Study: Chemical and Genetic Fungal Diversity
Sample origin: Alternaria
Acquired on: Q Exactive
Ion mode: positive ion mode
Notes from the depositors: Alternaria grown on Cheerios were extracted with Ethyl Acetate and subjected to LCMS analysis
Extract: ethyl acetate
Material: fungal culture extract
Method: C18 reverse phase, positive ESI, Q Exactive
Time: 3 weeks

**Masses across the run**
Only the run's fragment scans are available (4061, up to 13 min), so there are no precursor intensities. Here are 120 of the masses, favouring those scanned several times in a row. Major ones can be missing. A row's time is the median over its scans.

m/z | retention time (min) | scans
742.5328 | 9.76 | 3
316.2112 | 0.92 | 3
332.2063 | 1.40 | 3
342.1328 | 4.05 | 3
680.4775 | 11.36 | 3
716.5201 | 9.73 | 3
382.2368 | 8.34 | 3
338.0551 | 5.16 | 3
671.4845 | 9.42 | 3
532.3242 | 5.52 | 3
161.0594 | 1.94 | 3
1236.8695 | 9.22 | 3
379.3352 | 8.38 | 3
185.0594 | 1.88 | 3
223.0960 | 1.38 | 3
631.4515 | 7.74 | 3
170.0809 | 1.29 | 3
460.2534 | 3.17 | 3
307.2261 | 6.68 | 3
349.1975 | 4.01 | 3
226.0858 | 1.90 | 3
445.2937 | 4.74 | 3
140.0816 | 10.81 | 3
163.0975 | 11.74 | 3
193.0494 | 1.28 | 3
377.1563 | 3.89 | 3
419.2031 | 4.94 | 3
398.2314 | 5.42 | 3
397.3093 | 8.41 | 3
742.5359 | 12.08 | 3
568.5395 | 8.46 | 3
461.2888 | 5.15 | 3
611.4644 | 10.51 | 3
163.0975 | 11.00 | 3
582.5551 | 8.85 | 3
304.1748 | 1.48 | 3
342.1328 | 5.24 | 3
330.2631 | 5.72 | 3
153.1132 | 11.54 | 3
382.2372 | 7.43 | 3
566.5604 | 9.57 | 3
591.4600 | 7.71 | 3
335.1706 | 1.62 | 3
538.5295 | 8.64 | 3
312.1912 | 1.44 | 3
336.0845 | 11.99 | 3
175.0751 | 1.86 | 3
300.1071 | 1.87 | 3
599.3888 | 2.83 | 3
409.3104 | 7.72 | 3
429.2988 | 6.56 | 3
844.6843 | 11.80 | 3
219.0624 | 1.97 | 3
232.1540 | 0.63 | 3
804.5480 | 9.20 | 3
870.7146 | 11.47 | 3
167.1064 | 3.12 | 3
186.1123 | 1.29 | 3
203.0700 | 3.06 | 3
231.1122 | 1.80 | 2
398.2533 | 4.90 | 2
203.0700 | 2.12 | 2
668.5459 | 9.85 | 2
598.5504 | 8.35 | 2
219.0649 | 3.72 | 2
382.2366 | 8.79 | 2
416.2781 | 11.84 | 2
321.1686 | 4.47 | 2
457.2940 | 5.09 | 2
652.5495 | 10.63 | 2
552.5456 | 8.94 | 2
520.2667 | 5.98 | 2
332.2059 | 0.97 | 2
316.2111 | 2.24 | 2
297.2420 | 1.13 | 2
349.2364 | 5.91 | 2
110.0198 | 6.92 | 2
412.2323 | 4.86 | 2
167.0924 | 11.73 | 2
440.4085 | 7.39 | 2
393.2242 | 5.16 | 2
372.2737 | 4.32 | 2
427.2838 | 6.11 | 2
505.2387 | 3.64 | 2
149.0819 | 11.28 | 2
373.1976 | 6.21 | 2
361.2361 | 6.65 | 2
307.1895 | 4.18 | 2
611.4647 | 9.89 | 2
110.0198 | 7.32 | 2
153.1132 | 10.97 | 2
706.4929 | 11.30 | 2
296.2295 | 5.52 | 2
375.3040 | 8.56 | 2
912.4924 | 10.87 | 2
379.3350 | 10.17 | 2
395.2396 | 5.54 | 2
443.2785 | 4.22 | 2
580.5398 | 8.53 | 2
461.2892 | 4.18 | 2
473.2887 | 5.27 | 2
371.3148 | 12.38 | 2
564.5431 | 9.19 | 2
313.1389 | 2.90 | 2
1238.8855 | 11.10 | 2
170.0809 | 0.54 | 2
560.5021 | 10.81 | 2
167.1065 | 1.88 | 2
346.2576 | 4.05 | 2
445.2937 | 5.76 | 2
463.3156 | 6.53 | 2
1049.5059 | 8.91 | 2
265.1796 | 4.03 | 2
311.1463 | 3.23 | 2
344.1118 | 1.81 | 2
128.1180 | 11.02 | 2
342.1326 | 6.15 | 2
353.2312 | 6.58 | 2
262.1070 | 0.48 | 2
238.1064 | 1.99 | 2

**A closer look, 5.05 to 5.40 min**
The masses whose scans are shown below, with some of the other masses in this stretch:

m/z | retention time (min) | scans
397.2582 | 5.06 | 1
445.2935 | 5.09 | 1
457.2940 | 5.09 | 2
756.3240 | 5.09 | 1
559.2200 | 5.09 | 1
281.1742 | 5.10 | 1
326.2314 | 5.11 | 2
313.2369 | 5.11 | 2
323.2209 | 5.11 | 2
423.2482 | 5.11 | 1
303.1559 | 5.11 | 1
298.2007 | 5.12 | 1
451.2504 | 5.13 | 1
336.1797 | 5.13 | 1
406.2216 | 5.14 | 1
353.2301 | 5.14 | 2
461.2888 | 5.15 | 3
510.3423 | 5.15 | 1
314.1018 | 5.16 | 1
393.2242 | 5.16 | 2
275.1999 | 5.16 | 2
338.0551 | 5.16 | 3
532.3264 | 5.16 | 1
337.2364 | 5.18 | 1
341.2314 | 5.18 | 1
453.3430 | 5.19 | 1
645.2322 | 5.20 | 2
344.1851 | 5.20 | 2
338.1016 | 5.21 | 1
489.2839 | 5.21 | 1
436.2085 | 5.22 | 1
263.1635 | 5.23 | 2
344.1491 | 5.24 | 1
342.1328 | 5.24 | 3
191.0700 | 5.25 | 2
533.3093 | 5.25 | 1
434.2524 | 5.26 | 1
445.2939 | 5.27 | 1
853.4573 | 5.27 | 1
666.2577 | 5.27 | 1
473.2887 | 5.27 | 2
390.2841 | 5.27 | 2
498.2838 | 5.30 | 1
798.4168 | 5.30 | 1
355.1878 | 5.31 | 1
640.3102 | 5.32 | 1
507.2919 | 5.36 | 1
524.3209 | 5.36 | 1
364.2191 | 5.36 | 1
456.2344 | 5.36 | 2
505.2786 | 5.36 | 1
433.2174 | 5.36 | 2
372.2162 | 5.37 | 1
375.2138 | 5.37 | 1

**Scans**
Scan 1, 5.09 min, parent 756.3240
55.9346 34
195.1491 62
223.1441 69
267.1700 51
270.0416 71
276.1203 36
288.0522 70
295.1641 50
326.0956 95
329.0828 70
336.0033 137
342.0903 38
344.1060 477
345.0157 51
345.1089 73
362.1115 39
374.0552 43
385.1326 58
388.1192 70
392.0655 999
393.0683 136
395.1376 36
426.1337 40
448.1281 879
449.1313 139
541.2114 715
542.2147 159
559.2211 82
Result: Tentative formulas, best first: C43H47N3NaO8+, score 0.09.

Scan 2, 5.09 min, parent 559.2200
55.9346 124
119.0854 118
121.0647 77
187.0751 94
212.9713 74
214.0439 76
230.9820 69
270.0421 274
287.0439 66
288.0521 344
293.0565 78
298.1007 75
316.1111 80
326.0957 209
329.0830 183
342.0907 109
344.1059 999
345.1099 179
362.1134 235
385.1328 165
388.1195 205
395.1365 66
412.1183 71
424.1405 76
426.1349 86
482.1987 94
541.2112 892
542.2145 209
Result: Formula only (level 4): C28H27FN8O4, [M+H]+.
Peak assignments:
m/z 541.2112 C28H26FN8O3+ (loss of H2O)
m/z 388.1195 C21H15FN5O2+
m/z 329.0830 C19H10FN4O+
m/z 288.0521 C12H7FN5O3+
m/z 187.0751 C12H11O2+
m/z 121.0647 C8H9O+
m/z 119.0854 C9H11+

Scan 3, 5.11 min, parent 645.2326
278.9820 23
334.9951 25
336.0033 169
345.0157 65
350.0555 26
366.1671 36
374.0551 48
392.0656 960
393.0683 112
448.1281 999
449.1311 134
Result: Tentative composition C33H39O13+. The selected precursor is its M+2 isotope peak.

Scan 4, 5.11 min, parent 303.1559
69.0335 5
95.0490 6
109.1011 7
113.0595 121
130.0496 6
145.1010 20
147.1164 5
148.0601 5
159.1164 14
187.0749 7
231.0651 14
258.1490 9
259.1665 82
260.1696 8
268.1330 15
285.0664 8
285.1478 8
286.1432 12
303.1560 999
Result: Likely formula C16H24O4 ([M+Na]+, ion C16H24NaO4+).
Peak assignments:
m/z 303.1560 C16H24NaO4+ (precursor)
m/z 259.1665 C15H24NaO2+ (loss of CO2)
m/z 159.1164 C12H15+
m/z 147.1164 C11H15+
m/z 145.1010 C11H13+
m/z 113.0595 C6H9O2+
m/z 109.1011 C8H13+
m/z 95.0490 C6H7O+
m/z 69.0335 C4H5O+

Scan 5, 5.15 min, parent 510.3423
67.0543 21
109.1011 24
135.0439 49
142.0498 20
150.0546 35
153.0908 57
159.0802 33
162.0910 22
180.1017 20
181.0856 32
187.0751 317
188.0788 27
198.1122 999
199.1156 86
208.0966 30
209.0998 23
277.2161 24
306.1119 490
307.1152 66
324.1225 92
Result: Tentative composition C28H48NO7+. Another ion of the same compound would help confirm this.
Peak assignments:
m/z 198.1122 C10H16NO3+
m/z 187.0751 C12H11O2+
m/z 153.0908 C9H13O2+
m/z 135.0439 C8H7O2+

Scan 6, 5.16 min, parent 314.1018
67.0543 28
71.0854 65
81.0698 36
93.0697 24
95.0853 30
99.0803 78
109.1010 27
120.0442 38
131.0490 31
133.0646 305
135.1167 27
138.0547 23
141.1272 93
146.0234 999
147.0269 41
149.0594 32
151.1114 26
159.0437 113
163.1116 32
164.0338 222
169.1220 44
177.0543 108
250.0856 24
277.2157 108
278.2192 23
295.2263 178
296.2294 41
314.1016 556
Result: Likely formula C17H15NO5 ([M+H]+, ion C17H16NO5+). This scan alone may not settle the call.
Peak assignments:
m/z 314.1016 C17H16NO5+ (precursor)
m/z 177.0543 C10H9O3+
m/z 164.0338 C8H6NO3+
m/z 159.0437 C10H7O2+
m/z 133.0646 C9H9O+

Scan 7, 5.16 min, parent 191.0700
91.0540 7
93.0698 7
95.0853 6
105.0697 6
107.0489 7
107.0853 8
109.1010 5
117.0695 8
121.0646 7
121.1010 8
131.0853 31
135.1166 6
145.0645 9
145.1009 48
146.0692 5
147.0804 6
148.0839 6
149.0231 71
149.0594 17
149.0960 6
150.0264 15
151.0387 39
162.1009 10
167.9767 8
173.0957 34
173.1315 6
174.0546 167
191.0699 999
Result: Tentative composition C11H11O3+. This scan alone may not settle the call.

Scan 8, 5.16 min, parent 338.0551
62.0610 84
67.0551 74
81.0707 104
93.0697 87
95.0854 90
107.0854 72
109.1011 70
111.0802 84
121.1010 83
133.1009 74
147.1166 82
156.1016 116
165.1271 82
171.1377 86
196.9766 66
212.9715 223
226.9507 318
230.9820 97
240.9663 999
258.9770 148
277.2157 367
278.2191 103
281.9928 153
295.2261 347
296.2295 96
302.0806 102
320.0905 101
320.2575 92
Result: Reads as inorganic or metal-containing ion. This scan alone may not settle the call.

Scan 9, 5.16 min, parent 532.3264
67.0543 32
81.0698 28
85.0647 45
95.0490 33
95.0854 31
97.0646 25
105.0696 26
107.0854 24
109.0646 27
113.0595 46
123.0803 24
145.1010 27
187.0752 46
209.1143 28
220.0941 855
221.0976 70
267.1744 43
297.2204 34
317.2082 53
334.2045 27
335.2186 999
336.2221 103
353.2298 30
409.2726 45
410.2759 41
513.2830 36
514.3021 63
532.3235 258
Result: Ion formula C30H46NO7+; adduct and structure open. This scan alone may not settle the call.

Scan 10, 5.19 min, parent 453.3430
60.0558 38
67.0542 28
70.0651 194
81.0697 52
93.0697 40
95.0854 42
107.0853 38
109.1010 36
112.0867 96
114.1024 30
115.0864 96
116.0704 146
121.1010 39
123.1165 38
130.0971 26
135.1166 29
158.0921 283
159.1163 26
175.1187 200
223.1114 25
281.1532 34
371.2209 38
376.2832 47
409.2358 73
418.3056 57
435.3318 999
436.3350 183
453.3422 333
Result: Likely formula C24H44N4O4 ([M+H]+, ion C24H45N4O4+). Likely class: Carboxylic acids and derivatives.
Peak assignments:
m/z 453.3422 C24H45N4O4+ (precursor)
m/z 435.3318 C24H43N4O3+ (loss of H2O)
m/z 418.3056 C24H40N3O3+ (loss of H2O + NH3)
m/z 376.2832 C23H38NO3+ (loss of CH7N3O)
m/z 175.1187 C6H15N4O2+
m/z 158.0921 C6H12N3O2+
m/z 116.0704 C5H10NO2+
m/z 115.0864 C5H11N2O+
m/z 112.0867 C5H10N3+
m/z 95.0854 C7H11+
m/z 81.0697 C6H9+
m/z 70.0651 C4H8N+

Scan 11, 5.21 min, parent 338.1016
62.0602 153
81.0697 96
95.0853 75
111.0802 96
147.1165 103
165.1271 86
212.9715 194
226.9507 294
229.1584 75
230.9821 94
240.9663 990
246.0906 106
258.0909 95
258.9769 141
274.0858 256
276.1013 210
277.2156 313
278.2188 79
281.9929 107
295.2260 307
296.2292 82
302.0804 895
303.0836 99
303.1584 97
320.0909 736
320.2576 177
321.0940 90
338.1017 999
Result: Tentative composition C19H16NO5+.

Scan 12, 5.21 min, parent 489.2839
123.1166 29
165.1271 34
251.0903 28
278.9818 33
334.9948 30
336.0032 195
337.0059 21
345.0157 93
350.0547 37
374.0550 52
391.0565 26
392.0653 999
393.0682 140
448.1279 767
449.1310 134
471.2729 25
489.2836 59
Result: Ion formula C28H41O7+; adduct and structure open. This scan alone may not settle the call. Much of the strong signal is not assigned to this ion.

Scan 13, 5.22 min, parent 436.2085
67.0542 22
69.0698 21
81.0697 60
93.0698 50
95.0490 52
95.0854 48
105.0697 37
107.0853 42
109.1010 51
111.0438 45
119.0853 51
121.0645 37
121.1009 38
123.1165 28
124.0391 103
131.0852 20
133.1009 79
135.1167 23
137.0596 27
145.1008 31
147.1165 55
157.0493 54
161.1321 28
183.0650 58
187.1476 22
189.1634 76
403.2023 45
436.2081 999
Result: Ion formula C24H31NNaO5+; adduct and structure open. Another ion of the same compound would help confirm this.
Peak assignments:
m/z 436.2081 C24H31NNaO5+ (precursor)
m/z 189.1634 C14H21+
m/z 187.1476 C14H19+
m/z 183.0650 C9H11O4+
m/z 161.1321 C12H17+
m/z 157.0493 C7H9O4+
m/z 147.1165 C11H15+
m/z 145.1008 C11H13+
m/z 137.0596 C8H9O2+
m/z 135.1167 C10H15+
m/z 133.1009 C10H13+
m/z 131.0852 C10H11+
m/z 124.0391 C6H6NO2+
m/z 123.1165 C9H15+
m/z 121.0645 C8H9O+
m/z 119.0853 C9H11+
m/z 111.0438 C6H7O2+
m/z 109.1010 C8H13+
m/z 107.0853 C8H11+
m/z 105.0697 C8H9+
m/z 95.0854 C7H11+
m/z 95.0490 C6H7O+
m/z 93.0698 C7H9+
m/z 81.0697 C6H9+
m/z 69.0698 C5H9+
m/z 67.0542 C5H7+

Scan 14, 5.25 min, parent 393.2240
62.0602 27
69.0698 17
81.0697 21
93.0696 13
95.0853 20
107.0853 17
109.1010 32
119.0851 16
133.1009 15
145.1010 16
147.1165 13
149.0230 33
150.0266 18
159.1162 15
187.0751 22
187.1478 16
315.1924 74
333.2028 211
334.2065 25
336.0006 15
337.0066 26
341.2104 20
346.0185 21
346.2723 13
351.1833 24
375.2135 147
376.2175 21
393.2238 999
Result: Likely formula C20H34O6 ([M+Na]+, ion C20H34NaO6+).
Peak assignments:
m/z 393.2238 C20H34NaO6+ (precursor)
m/z 375.2135 C20H32NaO5+ (loss of H2O)
m/z 333.2028 C18H30NaO4+ (loss of C2H4O2)
m/z 315.1924 C18H28NaO3+ (loss of C2H6O3)
m/z 187.1478 C14H19+
m/z 187.0751 C12H11O2+
m/z 159.1162 C12H15+
m/z 149.0230 C8H5O3+
m/z 147.1165 C11H15+
m/z 145.1010 C11H13+
m/z 133.1009 C10H13+
m/z 119.0851 C9H11+
m/z 109.1010 C8H13+
m/z 107.0853 C8H11+
m/z 95.0853 C7H11+
m/z 93.0696 C7H9+
m/z 81.0697 C6H9+
m/z 69.0698 C5H9+

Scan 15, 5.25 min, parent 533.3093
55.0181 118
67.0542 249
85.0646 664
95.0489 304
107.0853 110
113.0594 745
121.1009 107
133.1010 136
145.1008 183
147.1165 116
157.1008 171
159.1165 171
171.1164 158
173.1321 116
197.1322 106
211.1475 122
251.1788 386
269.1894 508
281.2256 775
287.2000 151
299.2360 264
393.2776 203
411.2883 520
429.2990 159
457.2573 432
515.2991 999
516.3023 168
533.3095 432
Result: Ion formula C30H45O8+; adduct and structure open.
Peak assignments:
m/z 533.3095 C30H45O8+ (precursor)
m/z 515.2991 C30H43O7+ (loss of H2O)
m/z 457.2573 C27H37O6+ (loss of C3H8O2)
m/z 429.2990 C27H41O4+
m/z 411.2883 C27H39O3+
m/z 393.2776 C27H37O2+
m/z 299.2360 C21H31O+
m/z 287.2000 C19H27O2+
m/z 281.2256 C21H29+
m/z 269.1894 C19H25O+
m/z 251.1788 C19H23+
m/z 211.1475 C16H19+
m/z 197.1322 C15H17+
m/z 173.1321 C13H17+
m/z 171.1164 C13H15+
m/z 159.1165 C12H15+
m/z 157.1008 C12H13+
m/z 147.1165 C11H15+
m/z 145.1008 C11H13+
m/z 133.1010 C10H13+
m/z 113.0594 C6H9O2+
m/z 107.0853 C8H11+
m/z 95.0489 C6H7O+
m/z 85.0646 C5H9O+
m/z 67.0542 C5H7+
m/z 55.0181 C3H3O+

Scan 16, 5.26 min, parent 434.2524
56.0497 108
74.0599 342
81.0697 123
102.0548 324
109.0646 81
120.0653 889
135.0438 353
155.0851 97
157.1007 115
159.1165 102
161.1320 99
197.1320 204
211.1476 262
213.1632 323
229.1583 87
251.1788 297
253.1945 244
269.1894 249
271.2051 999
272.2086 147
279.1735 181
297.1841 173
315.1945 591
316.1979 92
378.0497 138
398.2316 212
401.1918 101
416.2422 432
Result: Likely formula C24H35NO6 ([M+H]+, ion C24H36NO6+).
Peak assignments:
m/z 416.2422 C24H34NO5+ (loss of H2O)
m/z 398.2316 C24H32NO4+ (loss of 2 H2O)
m/z 315.1945 C20H27O3+
m/z 297.1841 C20H25O2+
m/z 271.2051 C19H27O+
m/z 269.1894 C19H25O+
m/z 253.1945 C19H25+
m/z 251.1788 C19H23+
m/z 229.1583 C16H21O+
m/z 213.1632 C16H21+
m/z 211.1476 C16H19+
m/z 197.1320 C15H17+
m/z 161.1320 C12H17+
m/z 159.1165 C12H15+
m/z 157.1007 C12H13+
m/z 155.0851 C12H11+
m/z 135.0438 C8H7O2+
m/z 120.0653 C4H10NO3+
m/z 109.0646 C7H9O+
m/z 102.0548 C4H8NO2+
m/z 81.0697 C6H9+
m/z 74.0599 C3H8NO+
m/z 56.0497 C3H6N+

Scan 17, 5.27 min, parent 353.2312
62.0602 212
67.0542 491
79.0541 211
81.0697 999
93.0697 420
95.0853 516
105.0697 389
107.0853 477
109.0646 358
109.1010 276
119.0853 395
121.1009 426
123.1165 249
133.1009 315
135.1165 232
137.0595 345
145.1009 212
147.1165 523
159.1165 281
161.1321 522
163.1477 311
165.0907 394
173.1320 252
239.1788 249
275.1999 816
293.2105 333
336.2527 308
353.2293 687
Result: Precursor loses C2H4O2 to 293.2105. Low-mass fragments fit 173.1320 C13H17+, 163.1477 C12H19+, 161.1321 C12H17+, 159.1165 C12H15+, 147.1165 C11H15+, 145.1009 C11H13+, 137.0595 C8H9O2+, 135.1165 C10H15+, 133.1009 C10H13+, 123.1165 C9H15+, 119.0853 C9H11+, 109.1010 C8H13+, 109.0646 C7H9O+, 107.0853 C8H11+, 105.0697 C8H9+, 95.0853 C7H11+, 93.0697 C7H9+, 81.0697 C6H9+, 79.0541 C6H7+, 67.0542 C5H7+, 62.0602 C2H8NO+.

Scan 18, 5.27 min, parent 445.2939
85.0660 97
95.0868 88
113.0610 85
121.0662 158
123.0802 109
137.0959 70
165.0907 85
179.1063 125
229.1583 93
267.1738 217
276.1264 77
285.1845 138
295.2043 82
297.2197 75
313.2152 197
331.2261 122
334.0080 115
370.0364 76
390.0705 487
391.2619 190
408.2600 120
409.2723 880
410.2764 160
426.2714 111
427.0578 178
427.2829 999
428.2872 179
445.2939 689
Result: Likely formula C27H40O5 ([M+H]+, ion C27H41O5+).
Peak assignments:
m/z 445.2939 C27H41O5+ (precursor)
m/z 427.2829 C27H39O4+ (loss of H2O)
m/z 409.2723 C27H37O3+ (loss of 2 H2O)
m/z 391.2619 C27H35O2+ (loss of 3 H2O)
m/z 331.2261 C21H31O3+
m/z 313.2152 C21H29O2+
m/z 295.2043 C21H27O+
m/z 285.1845 C19H25O2+
m/z 267.1738 C19H23O+
m/z 229.1583 C16H21O+
m/z 179.1063 C11H15O2+
m/z 165.0907 C10H13O2+
m/z 137.0959 C9H13O+
m/z 123.0802 C8H11O+

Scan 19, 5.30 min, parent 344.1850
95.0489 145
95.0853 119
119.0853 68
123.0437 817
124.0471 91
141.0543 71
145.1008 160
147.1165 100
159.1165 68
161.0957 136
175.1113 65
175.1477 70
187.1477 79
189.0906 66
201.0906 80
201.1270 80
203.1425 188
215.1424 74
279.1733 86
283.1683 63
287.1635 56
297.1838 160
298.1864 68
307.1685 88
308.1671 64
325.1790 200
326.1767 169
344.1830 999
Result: Tentative composition C20H26NO4+. This scan alone may not settle the call.
Peak assignments:
m/z 344.1830 C20H26NO4+ (precursor)
m/z 287.1635 C18H23O3+ (loss of C2H3NO)
m/z 283.1683 C19H23O2+ (loss of CH3NO2)
m/z 215.1424 C15H19O+
m/z 203.1425 C14H19O+
m/z 201.1270 C14H17O+
m/z 201.0906 C13H13O2+
m/z 189.0906 C12H13O2+
m/z 187.1477 C14H19+
m/z 175.1477 C13H19+
m/z 175.1113 C12H15O+
m/z 161.0957 C11H13O+
m/z 159.1165 C12H15+
m/z 147.1165 C11H15+
m/z 145.1008 C11H13+
m/z 141.0543 C7H9O3+
m/z 123.0437 C7H7O2+
m/z 119.0853 C9H11+
m/z 95.0853 C7H11+
m/z 95.0489 C6H7O+

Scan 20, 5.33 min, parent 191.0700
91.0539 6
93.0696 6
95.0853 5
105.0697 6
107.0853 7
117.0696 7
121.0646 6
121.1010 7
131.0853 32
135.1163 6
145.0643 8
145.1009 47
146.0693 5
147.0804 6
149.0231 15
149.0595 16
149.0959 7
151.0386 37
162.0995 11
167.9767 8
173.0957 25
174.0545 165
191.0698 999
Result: Likely calcium adduct ion: CaC5H15N2O3+.

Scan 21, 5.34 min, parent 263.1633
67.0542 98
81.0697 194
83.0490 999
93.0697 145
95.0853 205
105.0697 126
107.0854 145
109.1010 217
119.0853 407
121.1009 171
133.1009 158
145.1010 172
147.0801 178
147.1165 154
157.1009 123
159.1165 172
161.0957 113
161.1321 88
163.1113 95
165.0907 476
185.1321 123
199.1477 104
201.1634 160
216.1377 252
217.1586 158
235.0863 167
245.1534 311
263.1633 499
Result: Ion formula C16H23O3+; adduct and structure open.
Peak assignments:
m/z 263.1633 C16H23O3+ (precursor)
m/z 245.1534 C16H21O2+ (loss of H2O)
m/z 217.1586 C15H21O+ (loss of CH2O2)
m/z 201.1634 C15H21+ (loss of CH2O3)
m/z 199.1477 C15H19+ (loss of CH2O2 + H2O)
m/z 185.1321 C14H17+ (loss of C2H6O3)
m/z 165.0907 C10H13O2+ (loss of C6H10O)
m/z 163.1113 C11H15O+
m/z 161.1321 C12H17+
m/z 161.0957 C11H13O+
m/z 159.1165 C12H15+
m/z 157.1009 C12H13+
m/z 147.1165 C11H15+
m/z 147.0801 C10H11O+
m/z 145.1010 C11H13+
m/z 133.1009 C10H13+
m/z 119.0853 C9H11+
m/z 109.1010 C8H13+
m/z 107.0854 C8H11+
m/z 105.0697 C8H9+
m/z 95.0853 C7H11+
m/z 93.0697 C7H9+
m/z 83.0490 C5H7O+
m/z 81.0697 C6H9+
m/z 67.0542 C5H7+

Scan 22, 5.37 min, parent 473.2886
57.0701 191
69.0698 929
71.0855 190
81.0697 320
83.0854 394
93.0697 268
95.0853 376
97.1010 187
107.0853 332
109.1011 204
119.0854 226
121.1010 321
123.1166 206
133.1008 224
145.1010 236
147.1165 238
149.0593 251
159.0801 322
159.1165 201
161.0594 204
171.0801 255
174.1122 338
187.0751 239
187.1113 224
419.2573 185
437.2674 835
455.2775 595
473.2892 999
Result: Ion formula C28H41O6+; adduct and structure open.
Peak assignments:
m/z 473.2892 C28H41O6+ (precursor)
m/z 455.2775 C28H39O5+ (loss of H2O)
m/z 437.2674 C28H37O4+ (loss of 2 H2O)
m/z 419.2573 C28H35O3+ (loss of 3 H2O)
m/z 187.1113 C13H15O+
m/z 187.0751 C12H11O2+
m/z 171.0801 C12H11O+
m/z 161.0594 C10H9O2+
m/z 159.1165 C12H15+
m/z 159.0801 C11H11O+
m/z 149.0593 C9H9O2+
m/z 147.1165 C11H15+
m/z 145.1010 C11H13+
m/z 133.1008 C10H13+
m/z 123.1166 C9H15+
m/z 119.0854 C9H11+
m/z 109.1011 C8H13+
m/z 107.0853 C8H11+
m/z 97.1010 C7H13+
m/z 95.0853 C7H11+
m/z 93.0697 C7H9+
m/z 83.0854 C6H11+
m/z 81.0697 C6H9+
m/z 71.0855 C5H11+
m/z 69.0698 C5H9+
m/z 57.0701 C4H9+

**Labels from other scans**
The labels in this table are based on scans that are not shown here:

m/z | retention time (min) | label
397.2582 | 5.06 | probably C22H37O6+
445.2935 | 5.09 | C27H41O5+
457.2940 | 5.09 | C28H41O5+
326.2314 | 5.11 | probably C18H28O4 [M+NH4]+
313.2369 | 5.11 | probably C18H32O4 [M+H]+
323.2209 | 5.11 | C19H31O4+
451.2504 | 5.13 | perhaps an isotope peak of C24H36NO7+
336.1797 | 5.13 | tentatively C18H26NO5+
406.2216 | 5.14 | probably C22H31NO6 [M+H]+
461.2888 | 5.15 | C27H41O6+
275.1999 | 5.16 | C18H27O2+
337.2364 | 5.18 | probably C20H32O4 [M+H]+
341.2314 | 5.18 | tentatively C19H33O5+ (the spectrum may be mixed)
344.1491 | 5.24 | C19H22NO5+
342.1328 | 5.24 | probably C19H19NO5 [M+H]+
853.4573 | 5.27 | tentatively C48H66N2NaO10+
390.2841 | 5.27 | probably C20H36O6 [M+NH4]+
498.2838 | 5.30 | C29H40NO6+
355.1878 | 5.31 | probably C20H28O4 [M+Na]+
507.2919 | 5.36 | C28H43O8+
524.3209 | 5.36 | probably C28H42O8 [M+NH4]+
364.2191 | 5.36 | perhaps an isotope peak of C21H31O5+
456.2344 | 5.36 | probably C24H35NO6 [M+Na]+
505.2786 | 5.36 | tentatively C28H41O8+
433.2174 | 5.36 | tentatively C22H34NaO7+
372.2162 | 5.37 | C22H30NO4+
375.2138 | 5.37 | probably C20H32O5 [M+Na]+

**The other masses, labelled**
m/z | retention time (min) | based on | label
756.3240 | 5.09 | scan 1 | no label
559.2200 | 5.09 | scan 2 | probably C28H27FN8O4 [M+H]+
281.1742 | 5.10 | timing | probably [M+H]+ of the molecule that gives 303.1559 (C16H24O4)
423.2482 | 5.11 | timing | probably [M+NH4]+ of the molecule that gives 406.2216 (C22H31NO6)
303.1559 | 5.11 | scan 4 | probably C16H24O4 [M+Na]+
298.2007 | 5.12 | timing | probably [M+NH4]+ of the molecule that gives 303.1559 (C16H24O4)
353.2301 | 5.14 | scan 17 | no label
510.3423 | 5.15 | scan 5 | tentatively C28H48NO7+
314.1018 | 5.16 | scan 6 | probably C17H15NO5 [M+H]+
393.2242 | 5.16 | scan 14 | probably C20H34O6 [M+Na]+
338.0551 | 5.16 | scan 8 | probably an inorganic or metal-containing ion
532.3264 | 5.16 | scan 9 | probably C30H46NO7+
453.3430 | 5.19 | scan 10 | probably C24H44N4O4 [M+H]+
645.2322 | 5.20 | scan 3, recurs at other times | perhaps an isotope peak of C33H39O13+ (perhaps background, or a peak's tail)
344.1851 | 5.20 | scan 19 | tentatively C20H26NO4+
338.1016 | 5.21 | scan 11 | tentatively C19H16NO5+
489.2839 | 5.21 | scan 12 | probably C28H41O7+ (the spectrum may be mixed)
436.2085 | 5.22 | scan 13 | probably C24H31NNaO5+
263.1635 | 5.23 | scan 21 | C16H23O3+
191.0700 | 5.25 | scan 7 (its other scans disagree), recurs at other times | tentatively C11H11O3+ (perhaps background, or a peak's tail)
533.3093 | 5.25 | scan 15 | C30H45O8+
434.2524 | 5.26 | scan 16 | probably C24H35NO6 [M+H]+
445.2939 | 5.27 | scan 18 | probably C27H40O5 [M+H]+
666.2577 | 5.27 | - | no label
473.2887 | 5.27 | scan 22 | C28H41O6+
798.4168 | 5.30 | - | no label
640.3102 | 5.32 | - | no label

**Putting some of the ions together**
- At 5.11 min, 3 masses probably come from one molecule, C16H24O4: 303.1559 [M+Na]+, 281.1742 [M+H]+ and 298.2007 [M+NH4]+.
- At 5.14 min, 2 masses probably come from one molecule, C22H31NO6: 406.2216 [M+H]+ and 423.2482 [M+NH4]+.